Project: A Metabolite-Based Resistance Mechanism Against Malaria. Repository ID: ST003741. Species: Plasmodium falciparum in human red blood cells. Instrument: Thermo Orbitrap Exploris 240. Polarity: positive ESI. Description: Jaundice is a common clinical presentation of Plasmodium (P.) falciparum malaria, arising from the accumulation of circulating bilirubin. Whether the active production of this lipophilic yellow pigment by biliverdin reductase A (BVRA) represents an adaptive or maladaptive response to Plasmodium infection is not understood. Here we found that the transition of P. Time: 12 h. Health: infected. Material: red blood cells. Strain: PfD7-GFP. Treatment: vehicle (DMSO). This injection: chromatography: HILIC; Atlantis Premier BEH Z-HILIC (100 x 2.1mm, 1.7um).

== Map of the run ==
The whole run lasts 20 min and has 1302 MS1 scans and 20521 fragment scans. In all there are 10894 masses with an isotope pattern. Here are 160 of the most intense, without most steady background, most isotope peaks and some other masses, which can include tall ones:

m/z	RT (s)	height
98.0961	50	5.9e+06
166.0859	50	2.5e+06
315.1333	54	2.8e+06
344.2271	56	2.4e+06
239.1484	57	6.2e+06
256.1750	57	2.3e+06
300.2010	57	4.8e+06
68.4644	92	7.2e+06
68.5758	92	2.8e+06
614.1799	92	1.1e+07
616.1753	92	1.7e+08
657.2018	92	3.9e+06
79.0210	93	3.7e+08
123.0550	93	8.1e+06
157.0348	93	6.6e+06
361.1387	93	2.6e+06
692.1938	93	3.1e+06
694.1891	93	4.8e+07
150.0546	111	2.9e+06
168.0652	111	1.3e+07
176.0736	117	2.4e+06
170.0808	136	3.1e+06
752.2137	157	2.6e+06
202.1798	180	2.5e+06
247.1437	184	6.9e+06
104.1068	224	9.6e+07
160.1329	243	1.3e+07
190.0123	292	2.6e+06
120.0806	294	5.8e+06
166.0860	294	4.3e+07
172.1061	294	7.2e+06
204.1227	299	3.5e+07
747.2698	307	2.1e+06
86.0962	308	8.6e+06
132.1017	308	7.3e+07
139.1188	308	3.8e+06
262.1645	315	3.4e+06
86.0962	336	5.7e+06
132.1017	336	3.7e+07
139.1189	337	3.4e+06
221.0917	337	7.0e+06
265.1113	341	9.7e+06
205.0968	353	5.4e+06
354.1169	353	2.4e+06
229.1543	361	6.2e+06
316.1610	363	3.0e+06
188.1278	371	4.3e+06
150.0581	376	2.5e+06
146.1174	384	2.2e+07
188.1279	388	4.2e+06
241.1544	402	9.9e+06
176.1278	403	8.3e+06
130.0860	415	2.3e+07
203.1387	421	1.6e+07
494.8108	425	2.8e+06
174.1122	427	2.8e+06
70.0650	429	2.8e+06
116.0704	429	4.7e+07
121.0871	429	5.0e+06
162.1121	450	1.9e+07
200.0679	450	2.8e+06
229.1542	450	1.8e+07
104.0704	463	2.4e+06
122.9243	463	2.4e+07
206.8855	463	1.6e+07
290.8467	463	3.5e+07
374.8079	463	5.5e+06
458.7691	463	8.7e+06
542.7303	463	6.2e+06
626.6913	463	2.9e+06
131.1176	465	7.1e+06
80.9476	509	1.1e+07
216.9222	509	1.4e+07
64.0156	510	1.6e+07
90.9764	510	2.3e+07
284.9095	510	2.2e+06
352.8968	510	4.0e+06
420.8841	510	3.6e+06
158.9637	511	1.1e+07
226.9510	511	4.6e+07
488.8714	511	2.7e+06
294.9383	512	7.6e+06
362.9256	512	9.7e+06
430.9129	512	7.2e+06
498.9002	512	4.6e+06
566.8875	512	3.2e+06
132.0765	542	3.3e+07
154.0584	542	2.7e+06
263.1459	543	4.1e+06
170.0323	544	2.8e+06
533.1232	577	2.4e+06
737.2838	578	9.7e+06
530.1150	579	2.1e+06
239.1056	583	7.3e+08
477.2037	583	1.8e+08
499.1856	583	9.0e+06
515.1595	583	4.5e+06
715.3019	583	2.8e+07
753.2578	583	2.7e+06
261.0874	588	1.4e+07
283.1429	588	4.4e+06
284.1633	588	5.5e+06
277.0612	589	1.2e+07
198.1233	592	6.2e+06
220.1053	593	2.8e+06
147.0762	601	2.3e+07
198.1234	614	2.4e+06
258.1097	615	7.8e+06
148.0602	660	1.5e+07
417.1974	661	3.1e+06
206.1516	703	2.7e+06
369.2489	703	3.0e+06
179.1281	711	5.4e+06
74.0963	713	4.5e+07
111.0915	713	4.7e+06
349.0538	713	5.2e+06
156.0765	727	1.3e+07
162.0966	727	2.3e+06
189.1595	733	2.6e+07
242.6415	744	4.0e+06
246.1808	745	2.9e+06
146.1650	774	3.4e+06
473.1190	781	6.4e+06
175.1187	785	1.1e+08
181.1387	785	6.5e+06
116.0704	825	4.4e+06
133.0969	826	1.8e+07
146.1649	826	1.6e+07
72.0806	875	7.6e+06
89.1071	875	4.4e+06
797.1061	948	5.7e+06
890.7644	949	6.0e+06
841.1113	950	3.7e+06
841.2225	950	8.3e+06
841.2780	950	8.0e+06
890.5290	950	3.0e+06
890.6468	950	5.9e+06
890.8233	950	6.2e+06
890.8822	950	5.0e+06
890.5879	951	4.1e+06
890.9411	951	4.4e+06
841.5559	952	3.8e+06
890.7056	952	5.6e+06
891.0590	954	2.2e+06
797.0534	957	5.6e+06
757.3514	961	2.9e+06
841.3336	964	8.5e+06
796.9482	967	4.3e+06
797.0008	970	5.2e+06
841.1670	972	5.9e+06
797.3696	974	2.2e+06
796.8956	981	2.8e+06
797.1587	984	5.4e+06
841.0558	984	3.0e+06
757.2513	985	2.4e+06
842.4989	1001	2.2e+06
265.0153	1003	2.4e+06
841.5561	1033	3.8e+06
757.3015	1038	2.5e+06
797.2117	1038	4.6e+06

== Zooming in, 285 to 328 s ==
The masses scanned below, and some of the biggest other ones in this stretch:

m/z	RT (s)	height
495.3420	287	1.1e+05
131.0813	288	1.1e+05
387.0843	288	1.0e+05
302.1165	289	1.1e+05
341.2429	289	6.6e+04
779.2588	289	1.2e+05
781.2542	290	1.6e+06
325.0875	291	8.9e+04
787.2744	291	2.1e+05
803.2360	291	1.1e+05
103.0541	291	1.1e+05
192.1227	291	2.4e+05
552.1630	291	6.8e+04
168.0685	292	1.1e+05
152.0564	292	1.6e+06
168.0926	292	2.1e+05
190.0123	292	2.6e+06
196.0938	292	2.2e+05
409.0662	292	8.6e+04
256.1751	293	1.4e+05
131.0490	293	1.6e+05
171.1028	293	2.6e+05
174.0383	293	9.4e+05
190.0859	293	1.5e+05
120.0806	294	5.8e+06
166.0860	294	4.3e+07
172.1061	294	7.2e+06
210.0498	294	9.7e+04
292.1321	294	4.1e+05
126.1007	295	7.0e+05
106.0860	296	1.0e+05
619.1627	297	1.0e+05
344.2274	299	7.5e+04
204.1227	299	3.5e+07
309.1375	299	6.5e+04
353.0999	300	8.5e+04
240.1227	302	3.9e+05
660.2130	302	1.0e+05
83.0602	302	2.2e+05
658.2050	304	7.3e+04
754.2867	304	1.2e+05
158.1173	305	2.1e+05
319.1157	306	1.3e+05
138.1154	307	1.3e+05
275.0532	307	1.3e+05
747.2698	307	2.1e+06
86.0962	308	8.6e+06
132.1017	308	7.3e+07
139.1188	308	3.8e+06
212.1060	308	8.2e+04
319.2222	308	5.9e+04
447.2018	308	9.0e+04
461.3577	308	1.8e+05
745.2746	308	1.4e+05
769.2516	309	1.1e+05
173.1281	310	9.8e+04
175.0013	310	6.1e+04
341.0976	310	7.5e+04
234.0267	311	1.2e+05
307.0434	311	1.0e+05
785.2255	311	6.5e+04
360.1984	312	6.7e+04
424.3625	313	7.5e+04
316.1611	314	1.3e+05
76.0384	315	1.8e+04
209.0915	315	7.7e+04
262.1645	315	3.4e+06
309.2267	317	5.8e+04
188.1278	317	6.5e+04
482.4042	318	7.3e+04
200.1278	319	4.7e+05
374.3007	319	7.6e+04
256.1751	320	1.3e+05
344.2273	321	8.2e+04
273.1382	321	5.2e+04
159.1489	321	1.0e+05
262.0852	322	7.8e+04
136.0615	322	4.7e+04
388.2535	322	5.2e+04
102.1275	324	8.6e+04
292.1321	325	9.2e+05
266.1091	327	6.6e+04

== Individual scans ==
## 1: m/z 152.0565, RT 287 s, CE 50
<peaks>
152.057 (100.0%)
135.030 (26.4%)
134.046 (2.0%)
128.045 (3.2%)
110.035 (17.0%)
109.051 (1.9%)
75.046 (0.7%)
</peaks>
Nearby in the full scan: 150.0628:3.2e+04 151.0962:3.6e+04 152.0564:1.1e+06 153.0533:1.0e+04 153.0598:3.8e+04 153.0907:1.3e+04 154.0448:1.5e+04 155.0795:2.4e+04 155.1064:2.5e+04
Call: Level 2: guanine | C5H5N5O | [M+H]+ | Nc1nc(O)c2[nH]cnc2n1.
Peak assignments: 109.051 C4H5N4+ loss of HNCO; 110.035 C4H4N3O+ loss of CH2N2; 134.046 C5H4N5+ loss of H2O; 135.030 C5H3N4O+ loss of NH3; 152.057 precursor

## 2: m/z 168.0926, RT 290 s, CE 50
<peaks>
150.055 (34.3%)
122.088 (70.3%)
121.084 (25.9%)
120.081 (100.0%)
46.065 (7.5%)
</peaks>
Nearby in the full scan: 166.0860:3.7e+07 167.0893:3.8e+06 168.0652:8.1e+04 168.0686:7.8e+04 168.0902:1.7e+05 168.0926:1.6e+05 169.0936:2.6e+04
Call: Likely formula C9H11NO2 ([M+H]+, ion C9H12NO2+). The selected precursor is its M+2 isotope peak. Estimated probability 0.79. The spectrum may be mixed.

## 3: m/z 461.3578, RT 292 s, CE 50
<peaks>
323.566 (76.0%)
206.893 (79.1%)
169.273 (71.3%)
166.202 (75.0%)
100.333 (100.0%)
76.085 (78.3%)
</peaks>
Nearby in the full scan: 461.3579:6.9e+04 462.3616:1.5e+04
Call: Tentative composition C24H49N2O6+. A better scan would help confirm this. Some main peaks are unassigned, so the spectrum may be mixed.

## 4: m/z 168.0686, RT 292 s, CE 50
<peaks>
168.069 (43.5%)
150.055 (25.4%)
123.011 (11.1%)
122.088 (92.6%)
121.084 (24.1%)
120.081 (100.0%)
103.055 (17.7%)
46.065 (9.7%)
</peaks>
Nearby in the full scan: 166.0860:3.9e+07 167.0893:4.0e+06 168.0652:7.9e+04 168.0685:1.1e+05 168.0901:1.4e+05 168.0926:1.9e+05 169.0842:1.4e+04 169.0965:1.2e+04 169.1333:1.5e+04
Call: Tentative composition C5H14NO3S+. This spectrum alone may not be enough to confirm it. Some main peaks are unassigned, so the spectrum may be mixed. The spectrum may be mixed.

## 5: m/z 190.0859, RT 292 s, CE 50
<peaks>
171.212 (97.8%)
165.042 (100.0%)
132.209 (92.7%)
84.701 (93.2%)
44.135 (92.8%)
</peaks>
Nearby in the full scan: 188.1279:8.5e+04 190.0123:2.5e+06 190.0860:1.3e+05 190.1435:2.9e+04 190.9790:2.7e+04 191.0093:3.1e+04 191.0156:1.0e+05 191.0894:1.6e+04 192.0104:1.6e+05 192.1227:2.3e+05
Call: The ion is C11H12NO2+. A better scan would help confirm this. Some main peaks are unassigned, so the spectrum may be mixed. The spectrum may be mixed.

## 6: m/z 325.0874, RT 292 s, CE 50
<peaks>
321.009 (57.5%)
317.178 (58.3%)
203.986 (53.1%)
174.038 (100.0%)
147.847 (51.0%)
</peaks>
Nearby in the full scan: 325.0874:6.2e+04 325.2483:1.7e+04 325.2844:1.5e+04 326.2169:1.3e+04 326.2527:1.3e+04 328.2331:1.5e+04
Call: Appears at about the same time as scan 1, and the two masses fit one molecule, C5H5N5O, as [M+H]+ there and [2M+Na]+ here. The ion is then C10H10N10NaO2+.

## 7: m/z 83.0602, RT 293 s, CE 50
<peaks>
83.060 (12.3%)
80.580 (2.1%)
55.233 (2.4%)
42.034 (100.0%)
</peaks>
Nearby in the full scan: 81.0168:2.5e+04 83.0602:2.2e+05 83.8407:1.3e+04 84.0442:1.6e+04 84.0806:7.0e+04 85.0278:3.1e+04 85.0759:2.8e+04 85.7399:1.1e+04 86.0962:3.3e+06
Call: The ion is C4H7N2+. A better scan would help confirm this. Estimated probability 0.98.
Peak assignments: 42.034 C2H4N+ loss of C2H3N; 83.060 precursor

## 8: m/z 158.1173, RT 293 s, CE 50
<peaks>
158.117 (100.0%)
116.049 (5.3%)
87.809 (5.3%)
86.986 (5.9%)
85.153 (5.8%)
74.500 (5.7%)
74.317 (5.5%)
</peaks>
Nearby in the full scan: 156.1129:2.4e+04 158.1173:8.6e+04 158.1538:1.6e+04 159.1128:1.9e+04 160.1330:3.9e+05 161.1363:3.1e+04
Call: The ion is C8H16NO2+. A better scan would help confirm this.

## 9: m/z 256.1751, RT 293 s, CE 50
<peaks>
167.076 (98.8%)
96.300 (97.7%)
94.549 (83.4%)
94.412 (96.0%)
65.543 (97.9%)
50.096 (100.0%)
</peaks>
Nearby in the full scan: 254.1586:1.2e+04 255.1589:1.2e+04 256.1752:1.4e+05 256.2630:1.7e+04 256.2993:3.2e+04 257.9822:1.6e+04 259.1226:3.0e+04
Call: Tentative composition C10H26NO6+. Another ion of the same compound would help confirm this. Some main peaks are unassigned, so the spectrum may be mixed.

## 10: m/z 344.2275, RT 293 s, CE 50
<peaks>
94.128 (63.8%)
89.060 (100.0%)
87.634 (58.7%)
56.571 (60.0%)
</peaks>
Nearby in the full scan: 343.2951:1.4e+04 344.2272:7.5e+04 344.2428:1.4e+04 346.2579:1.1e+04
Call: Tentative composition C14H34NO8+. A better scan would help confirm this. Some main peaks are unassigned, so the spectrum may be mixed.

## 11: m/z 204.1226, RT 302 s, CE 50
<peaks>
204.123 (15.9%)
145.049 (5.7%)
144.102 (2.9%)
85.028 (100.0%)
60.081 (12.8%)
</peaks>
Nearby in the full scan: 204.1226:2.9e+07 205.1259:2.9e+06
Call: Putatively Acetylcarnitine (C9H17NO4, [M+H]+): CC(=O)OC(CC(=O)[O-])C[N+](C)(C)C Lipid shorthand: CAR 2:0.
Peak assignments: 60.081 C3H10N+ protonated trimethylamine; 85.028 C4H5O2+ acylcarnitine marker; 144.102 C7H14NO2+ loss of C2H4O2; 145.049 C6H9O4+ loss of C3H9N; 204.123 precursor

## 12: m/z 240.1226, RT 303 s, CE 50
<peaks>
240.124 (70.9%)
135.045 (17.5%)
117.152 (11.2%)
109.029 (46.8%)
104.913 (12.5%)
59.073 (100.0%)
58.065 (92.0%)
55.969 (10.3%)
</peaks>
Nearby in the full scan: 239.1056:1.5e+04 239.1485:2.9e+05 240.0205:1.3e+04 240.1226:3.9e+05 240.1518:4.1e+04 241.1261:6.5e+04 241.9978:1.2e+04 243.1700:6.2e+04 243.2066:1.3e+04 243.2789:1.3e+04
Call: The ion is C12H18NO4+. Estimated probability 0.98.
Peak assignments: 58.065 C3H8N+; 109.029 C6H5O2+; 135.045 C8H7O2+; 240.124 precursor

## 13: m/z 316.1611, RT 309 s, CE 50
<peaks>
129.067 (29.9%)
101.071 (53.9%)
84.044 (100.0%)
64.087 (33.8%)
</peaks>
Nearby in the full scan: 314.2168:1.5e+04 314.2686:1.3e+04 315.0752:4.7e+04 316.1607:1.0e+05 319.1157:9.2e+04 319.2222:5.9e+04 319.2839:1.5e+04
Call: Likely formula C12H21N5O5 ([M+H]+, ion C12H22N5O5+). Estimated probability 0.90.
Peak assignments: 84.044 C4H6NO+; 101.071 C4H9N2O+
Candidates for C12H21N5O5 [M+H]+, with the chance of each: N2-Acetyl-glutaminyl-glutamamide, CC(=O)NC(CCC(N)=O)C(=O)NC(CCC(N)=O)C(N)=O: 29%; NC(=O)CCC(N)C(=O)NC(CCC(N)=O)C(=O)NCC=O (in silico): 3%; none of these: 68%

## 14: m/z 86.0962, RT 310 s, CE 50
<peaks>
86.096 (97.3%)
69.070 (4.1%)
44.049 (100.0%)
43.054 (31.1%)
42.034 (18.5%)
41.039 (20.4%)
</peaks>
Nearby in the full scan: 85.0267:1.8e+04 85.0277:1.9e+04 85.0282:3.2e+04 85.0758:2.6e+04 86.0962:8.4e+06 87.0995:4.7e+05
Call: The ion is C5H12N+. Possibly formed in the source. Estimated probability 1.00.
Peak assignments: 41.039 C3H5+ loss of C2H7N; 42.034 C2H4N+ loss of C3H8; 43.054 C3H7+ loss of C2H5N; 44.049 C2H6N+ loss of C3H6; 69.070 C5H9+ loss of NH3; 86.096 precursor

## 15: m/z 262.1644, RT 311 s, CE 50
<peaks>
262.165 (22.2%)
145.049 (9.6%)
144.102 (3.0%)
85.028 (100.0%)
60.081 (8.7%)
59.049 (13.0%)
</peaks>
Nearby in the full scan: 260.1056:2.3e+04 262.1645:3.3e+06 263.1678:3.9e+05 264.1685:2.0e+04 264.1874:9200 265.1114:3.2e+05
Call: Fragments are those of a acylcarnitine. Mass fits CAR 5:0;O, C12H23NO5, as [M+H]+.
Peak assignments: 59.049 C3H7O+; 60.081 C3H10N+; 85.028 C4H5O2+; 145.049 C6H9O4+; 262.165 precursor

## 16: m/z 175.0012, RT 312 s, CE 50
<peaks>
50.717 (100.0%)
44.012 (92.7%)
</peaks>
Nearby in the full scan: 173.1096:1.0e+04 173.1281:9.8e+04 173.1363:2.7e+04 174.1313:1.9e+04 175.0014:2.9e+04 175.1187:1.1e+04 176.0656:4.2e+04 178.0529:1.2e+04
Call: Tentative composition C5H4KN4O+. Another ion of the same compound would help confirm this. Some main peaks are unassigned, so the spectrum may be mixed.

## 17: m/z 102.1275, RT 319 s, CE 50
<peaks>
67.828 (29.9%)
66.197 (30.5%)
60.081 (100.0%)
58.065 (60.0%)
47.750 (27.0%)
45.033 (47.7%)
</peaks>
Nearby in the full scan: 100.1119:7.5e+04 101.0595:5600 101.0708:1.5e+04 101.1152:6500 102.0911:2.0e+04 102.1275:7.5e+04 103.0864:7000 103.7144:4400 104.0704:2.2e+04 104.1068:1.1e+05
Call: The ion is C6H16N+. Estimated probability 1.00. Class: Organonitrogen compounds.
Peak assignments: 58.065 C3H8N+ loss of C3H8; 60.081 C3H10N+ loss of C3H6

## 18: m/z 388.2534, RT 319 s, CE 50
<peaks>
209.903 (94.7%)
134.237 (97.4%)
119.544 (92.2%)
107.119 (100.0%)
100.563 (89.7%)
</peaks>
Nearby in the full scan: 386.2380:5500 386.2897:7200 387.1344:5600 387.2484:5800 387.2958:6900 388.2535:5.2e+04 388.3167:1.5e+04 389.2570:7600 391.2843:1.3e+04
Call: Tentative composition C16H38NO9+. A better scan would help confirm this. Some main peaks are unassigned, so the spectrum may be mixed.

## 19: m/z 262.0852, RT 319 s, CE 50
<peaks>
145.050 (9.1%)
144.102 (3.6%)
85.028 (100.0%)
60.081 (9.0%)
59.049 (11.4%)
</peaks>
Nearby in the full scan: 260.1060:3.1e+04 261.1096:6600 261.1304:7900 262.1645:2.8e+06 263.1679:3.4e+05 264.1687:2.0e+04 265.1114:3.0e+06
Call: Formula candidates: C9H16N3O4S+ 0.84; C17H12NO2+ 0.15. Assuming C9H16N3O4S+: fragments: 145.050 C6H9O4+, 85.028 C4H5O2+, 60.081 C3H10N+, 59.049 C3H7O+. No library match. The spectrum may be mixed.

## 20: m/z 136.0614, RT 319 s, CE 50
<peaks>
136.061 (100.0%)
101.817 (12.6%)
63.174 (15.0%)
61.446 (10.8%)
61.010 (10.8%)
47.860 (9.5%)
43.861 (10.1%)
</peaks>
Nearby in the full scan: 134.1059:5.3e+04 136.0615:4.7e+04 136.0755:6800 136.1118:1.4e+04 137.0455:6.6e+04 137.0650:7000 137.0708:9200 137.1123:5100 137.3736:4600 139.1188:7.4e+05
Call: The ion is C5H6N5+. A better scan would help confirm this.

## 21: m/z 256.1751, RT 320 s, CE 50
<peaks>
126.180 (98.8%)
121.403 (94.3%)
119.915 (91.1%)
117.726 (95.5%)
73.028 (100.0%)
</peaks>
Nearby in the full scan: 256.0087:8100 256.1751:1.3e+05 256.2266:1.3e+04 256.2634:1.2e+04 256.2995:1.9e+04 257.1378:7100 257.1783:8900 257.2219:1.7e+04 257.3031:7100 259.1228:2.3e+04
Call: The ion is C10H26NO6+. Another ion of the same compound would help confirm this. Some main peaks are unassigned, so the spectrum may be mixed.

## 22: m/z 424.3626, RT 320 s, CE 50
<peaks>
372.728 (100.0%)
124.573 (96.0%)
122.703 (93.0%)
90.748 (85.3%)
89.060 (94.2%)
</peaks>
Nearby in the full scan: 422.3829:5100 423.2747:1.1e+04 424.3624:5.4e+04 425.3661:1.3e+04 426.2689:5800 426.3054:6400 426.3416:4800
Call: Tentative composition C22H50NO6+. A better scan would help confirm this. Some main peaks are unassigned, so the spectrum may be mixed.

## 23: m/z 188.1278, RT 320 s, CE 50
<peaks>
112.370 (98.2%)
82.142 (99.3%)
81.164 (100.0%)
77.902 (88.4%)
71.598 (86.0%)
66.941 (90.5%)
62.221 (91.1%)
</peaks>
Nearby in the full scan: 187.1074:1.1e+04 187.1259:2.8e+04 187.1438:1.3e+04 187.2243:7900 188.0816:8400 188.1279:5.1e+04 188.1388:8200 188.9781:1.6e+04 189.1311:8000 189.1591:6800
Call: The ion is C9H18NO3+. A better scan would help confirm this. Some main peaks are unassigned, so the spectrum may be mixed.

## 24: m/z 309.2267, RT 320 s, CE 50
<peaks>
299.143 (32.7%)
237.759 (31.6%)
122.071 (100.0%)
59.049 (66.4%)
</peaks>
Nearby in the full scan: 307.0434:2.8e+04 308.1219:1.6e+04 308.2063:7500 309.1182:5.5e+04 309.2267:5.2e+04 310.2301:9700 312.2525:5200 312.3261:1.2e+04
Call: Tentative composition C15H33O6+. A better scan would help confirm this. The spectrum may be mixed.

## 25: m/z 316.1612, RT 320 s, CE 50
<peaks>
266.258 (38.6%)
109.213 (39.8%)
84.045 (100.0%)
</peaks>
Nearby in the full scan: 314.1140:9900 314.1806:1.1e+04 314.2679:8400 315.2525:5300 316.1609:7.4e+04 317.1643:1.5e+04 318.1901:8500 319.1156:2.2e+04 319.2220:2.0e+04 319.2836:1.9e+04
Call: Likely formula C12H21N5O5 ([M+H]+, ion C12H22N5O5+). A better scan would help confirm this. Estimated probability 0.72.
Peak assignments: 84.045 C4H6NO+
Candidates for C12H21N5O5 [M+H]+, with the chance of each: N2-Acetyl-glutaminyl-glutamamide, CC(=O)NC(CCC(N)=O)C(=O)NC(CCC(N)=O)C(N)=O: 33%; none of these: 67%

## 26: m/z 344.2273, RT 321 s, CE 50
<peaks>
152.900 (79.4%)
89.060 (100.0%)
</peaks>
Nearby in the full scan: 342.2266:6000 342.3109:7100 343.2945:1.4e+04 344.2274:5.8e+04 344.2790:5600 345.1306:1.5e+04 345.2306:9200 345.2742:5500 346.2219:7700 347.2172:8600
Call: Likely heptaethylene glycol, OCCOCCOCCOCCOCCOCCOCCO (C14H30O8, [M+NH4]+). A better scan would help confirm this. Estimated probability 0.71.
Peak assignments: 89.060 C4H9O2+
Candidates for C14H30O8 [M+NH4]+, with the chance of each: heptaethylene glycol, OCCOCCOCCOCCOCCOCCOCCO: 71%; none of these: 29%

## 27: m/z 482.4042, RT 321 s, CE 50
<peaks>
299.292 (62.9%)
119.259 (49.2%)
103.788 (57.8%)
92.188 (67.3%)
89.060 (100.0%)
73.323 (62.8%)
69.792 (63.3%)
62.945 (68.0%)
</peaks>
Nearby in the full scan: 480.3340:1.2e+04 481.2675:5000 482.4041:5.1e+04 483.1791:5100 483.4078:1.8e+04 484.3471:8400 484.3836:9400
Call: Tentative composition C25H56NO7+. A better scan would help confirm this. Some main peaks are unassigned, so the spectrum may be mixed.

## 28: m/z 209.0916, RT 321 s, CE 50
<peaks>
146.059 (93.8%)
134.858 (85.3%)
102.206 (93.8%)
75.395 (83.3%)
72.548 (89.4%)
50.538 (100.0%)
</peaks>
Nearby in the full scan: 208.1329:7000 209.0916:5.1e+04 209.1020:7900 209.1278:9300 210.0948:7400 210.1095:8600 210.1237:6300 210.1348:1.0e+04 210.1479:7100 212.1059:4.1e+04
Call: Tentative composition C10H13N2O3+. A better scan would help confirm this. Some main peaks are unassigned, so the spectrum may be mixed.

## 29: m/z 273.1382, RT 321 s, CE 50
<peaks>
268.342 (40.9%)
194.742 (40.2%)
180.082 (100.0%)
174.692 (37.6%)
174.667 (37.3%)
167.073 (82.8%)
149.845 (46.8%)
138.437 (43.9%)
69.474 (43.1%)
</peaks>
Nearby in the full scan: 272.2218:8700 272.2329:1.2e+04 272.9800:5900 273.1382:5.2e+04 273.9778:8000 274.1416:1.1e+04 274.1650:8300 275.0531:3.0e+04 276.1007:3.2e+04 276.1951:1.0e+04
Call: The ion is C19H17N2+. A better scan would help confirm this. Some main peaks are unassigned, so the spectrum may be mixed.

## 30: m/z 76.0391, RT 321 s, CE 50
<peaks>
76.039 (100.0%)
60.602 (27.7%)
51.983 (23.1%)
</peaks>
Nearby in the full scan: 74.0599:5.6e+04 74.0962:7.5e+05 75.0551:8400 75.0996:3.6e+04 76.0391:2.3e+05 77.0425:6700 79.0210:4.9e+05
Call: The ion is C2H6NO2+. A better scan would help confirm this.

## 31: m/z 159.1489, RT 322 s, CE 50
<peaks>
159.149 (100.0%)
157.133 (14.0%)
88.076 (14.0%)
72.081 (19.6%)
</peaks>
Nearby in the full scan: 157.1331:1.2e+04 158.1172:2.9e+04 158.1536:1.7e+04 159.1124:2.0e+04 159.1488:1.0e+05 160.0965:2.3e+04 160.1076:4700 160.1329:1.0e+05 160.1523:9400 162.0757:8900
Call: Likely formula C8H18N2O ([M+H]+, ion C8H19N2O+). Estimated probability 0.88.
Peak assignments: 72.081 C4H10N+ loss of C4H9NO; 88.076 C4H10NO+ loss of C4H9N; 159.149 precursor

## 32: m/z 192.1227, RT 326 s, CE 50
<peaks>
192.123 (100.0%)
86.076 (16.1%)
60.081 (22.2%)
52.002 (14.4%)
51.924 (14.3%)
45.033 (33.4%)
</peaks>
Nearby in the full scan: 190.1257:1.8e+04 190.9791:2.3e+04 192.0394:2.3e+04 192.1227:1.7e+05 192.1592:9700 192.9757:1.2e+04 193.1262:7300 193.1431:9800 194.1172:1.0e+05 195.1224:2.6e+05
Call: The ion is C8H18NO4+. Estimated probability 0.95.
Peak assignments: 45.033 C2H5O+; 60.081 C3H10N+; 192.123 precursor

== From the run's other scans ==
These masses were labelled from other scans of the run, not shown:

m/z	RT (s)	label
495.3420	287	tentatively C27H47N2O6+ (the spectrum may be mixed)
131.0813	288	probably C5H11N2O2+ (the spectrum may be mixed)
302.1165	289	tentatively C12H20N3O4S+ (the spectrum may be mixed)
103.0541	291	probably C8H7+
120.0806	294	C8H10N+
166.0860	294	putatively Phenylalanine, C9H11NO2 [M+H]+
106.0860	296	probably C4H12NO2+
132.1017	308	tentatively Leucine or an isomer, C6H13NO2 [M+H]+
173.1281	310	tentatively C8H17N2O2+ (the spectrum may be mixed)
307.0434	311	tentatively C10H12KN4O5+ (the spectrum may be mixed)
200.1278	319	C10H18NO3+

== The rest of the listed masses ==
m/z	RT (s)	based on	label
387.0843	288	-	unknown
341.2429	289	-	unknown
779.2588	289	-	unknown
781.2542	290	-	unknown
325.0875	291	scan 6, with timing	probably [2M+Na]+ of the molecule that gives 152.0564 (putatively guanine)
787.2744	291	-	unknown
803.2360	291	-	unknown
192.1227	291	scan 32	C8H18NO4+
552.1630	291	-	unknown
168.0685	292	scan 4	tentatively C5H14NO3S+ (the spectrum may be mixed)
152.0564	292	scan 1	putatively guanine, C5H5N5O [M+H]+
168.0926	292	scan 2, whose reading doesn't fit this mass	unknown
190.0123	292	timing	probably [M+K]+ of the molecule that gives 152.0564 (putatively guanine)
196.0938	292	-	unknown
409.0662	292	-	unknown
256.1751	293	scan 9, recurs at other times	tentatively C10H26NO6+ (the spectrum may be mixed) (perhaps background, or a peak's tail)
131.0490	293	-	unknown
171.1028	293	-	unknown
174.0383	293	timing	probably [M+Na]+ of the molecule that gives 152.0564 (putatively guanine)
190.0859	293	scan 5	probably C11H12NO2+ (the spectrum may be mixed)
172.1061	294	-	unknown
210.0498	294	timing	probably [M+2Na-H]+ of the molecule that gives 166.0860 (putatively Phenylalanine)
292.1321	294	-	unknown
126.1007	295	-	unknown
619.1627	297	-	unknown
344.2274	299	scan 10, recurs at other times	tentatively C14H34NO8+ (the spectrum may be mixed) (perhaps background, or a peak's tail)
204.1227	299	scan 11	putatively Acetylcarnitine, C9H17NO4 [M+H]+
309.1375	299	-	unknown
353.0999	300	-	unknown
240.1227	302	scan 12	C12H18NO4+
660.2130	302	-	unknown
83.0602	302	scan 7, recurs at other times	probably C4H7N2+ (perhaps background, or a peak's tail)
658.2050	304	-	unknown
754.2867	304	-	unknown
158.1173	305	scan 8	probably C8H16NO2+
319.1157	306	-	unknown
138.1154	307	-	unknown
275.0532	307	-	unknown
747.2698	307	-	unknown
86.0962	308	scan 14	C5H12N+
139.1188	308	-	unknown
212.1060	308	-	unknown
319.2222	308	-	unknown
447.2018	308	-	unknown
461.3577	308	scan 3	tentatively C24H49N2O6+ (the spectrum may be mixed)
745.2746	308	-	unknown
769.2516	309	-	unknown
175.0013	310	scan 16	tentatively C5H4KN4O+ (the spectrum may be mixed)
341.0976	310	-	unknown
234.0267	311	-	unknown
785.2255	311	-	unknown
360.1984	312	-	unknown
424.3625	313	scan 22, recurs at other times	tentatively C22H50NO6+ (the spectrum may be mixed) (perhaps background, or a peak's tail)
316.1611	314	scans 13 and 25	probably C12H21N5O5 [M+H]+
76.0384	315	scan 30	probably C2H6NO2+
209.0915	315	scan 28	tentatively C10H13N2O3+ (the spectrum may be mixed)
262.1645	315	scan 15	CAR 5:0;O, C12H23NO5 [M+H]+
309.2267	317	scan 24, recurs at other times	tentatively C15H33O6+ (the spectrum may be mixed) (perhaps background, or a peak's tail)
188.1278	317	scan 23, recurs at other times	probably C9H18NO3+ (the spectrum may be mixed) (perhaps background, or a peak's tail)
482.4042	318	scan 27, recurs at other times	tentatively C25H56NO7+ (the spectrum may be mixed) (perhaps background, or a peak's tail)
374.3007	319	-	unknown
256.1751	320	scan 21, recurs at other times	probably C10H26NO6+ (the spectrum may be mixed) (perhaps background, or a peak's tail)
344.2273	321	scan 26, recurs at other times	likely heptaethylene glycol, C14H30O8 [M+NH4]+, usually a lab contaminant (perhaps background, or a peak's tail)
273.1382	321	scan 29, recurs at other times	probably C19H17N2+ (the spectrum may be mixed) (perhaps background, or a peak's tail)
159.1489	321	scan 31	probably C8H18N2O [M+H]+
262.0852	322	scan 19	unknown
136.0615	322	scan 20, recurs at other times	probably C5H6N5+ (perhaps background, or a peak's tail)
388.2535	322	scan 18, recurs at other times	tentatively C16H38NO9+ (the spectrum may be mixed) (perhaps background, or a peak's tail)
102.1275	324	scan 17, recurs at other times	C6H16N+ (perhaps background, or a peak's tail)
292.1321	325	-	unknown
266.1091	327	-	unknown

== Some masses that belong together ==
- At 292 s, 4 masses probably come from one molecule, putatively guanine (C5H5N5O): 152.0564 [M+H]+, 174.0383 [M+Na]+, 190.0123 [M+K]+ and 325.0875 [2M+Na]+.
- At 294 s, 2 masses probably come from one molecule, putatively Phenylalanine (C9H11NO2): 166.0860 [M+H]+ and 210.0498 [M+2Na-H]+.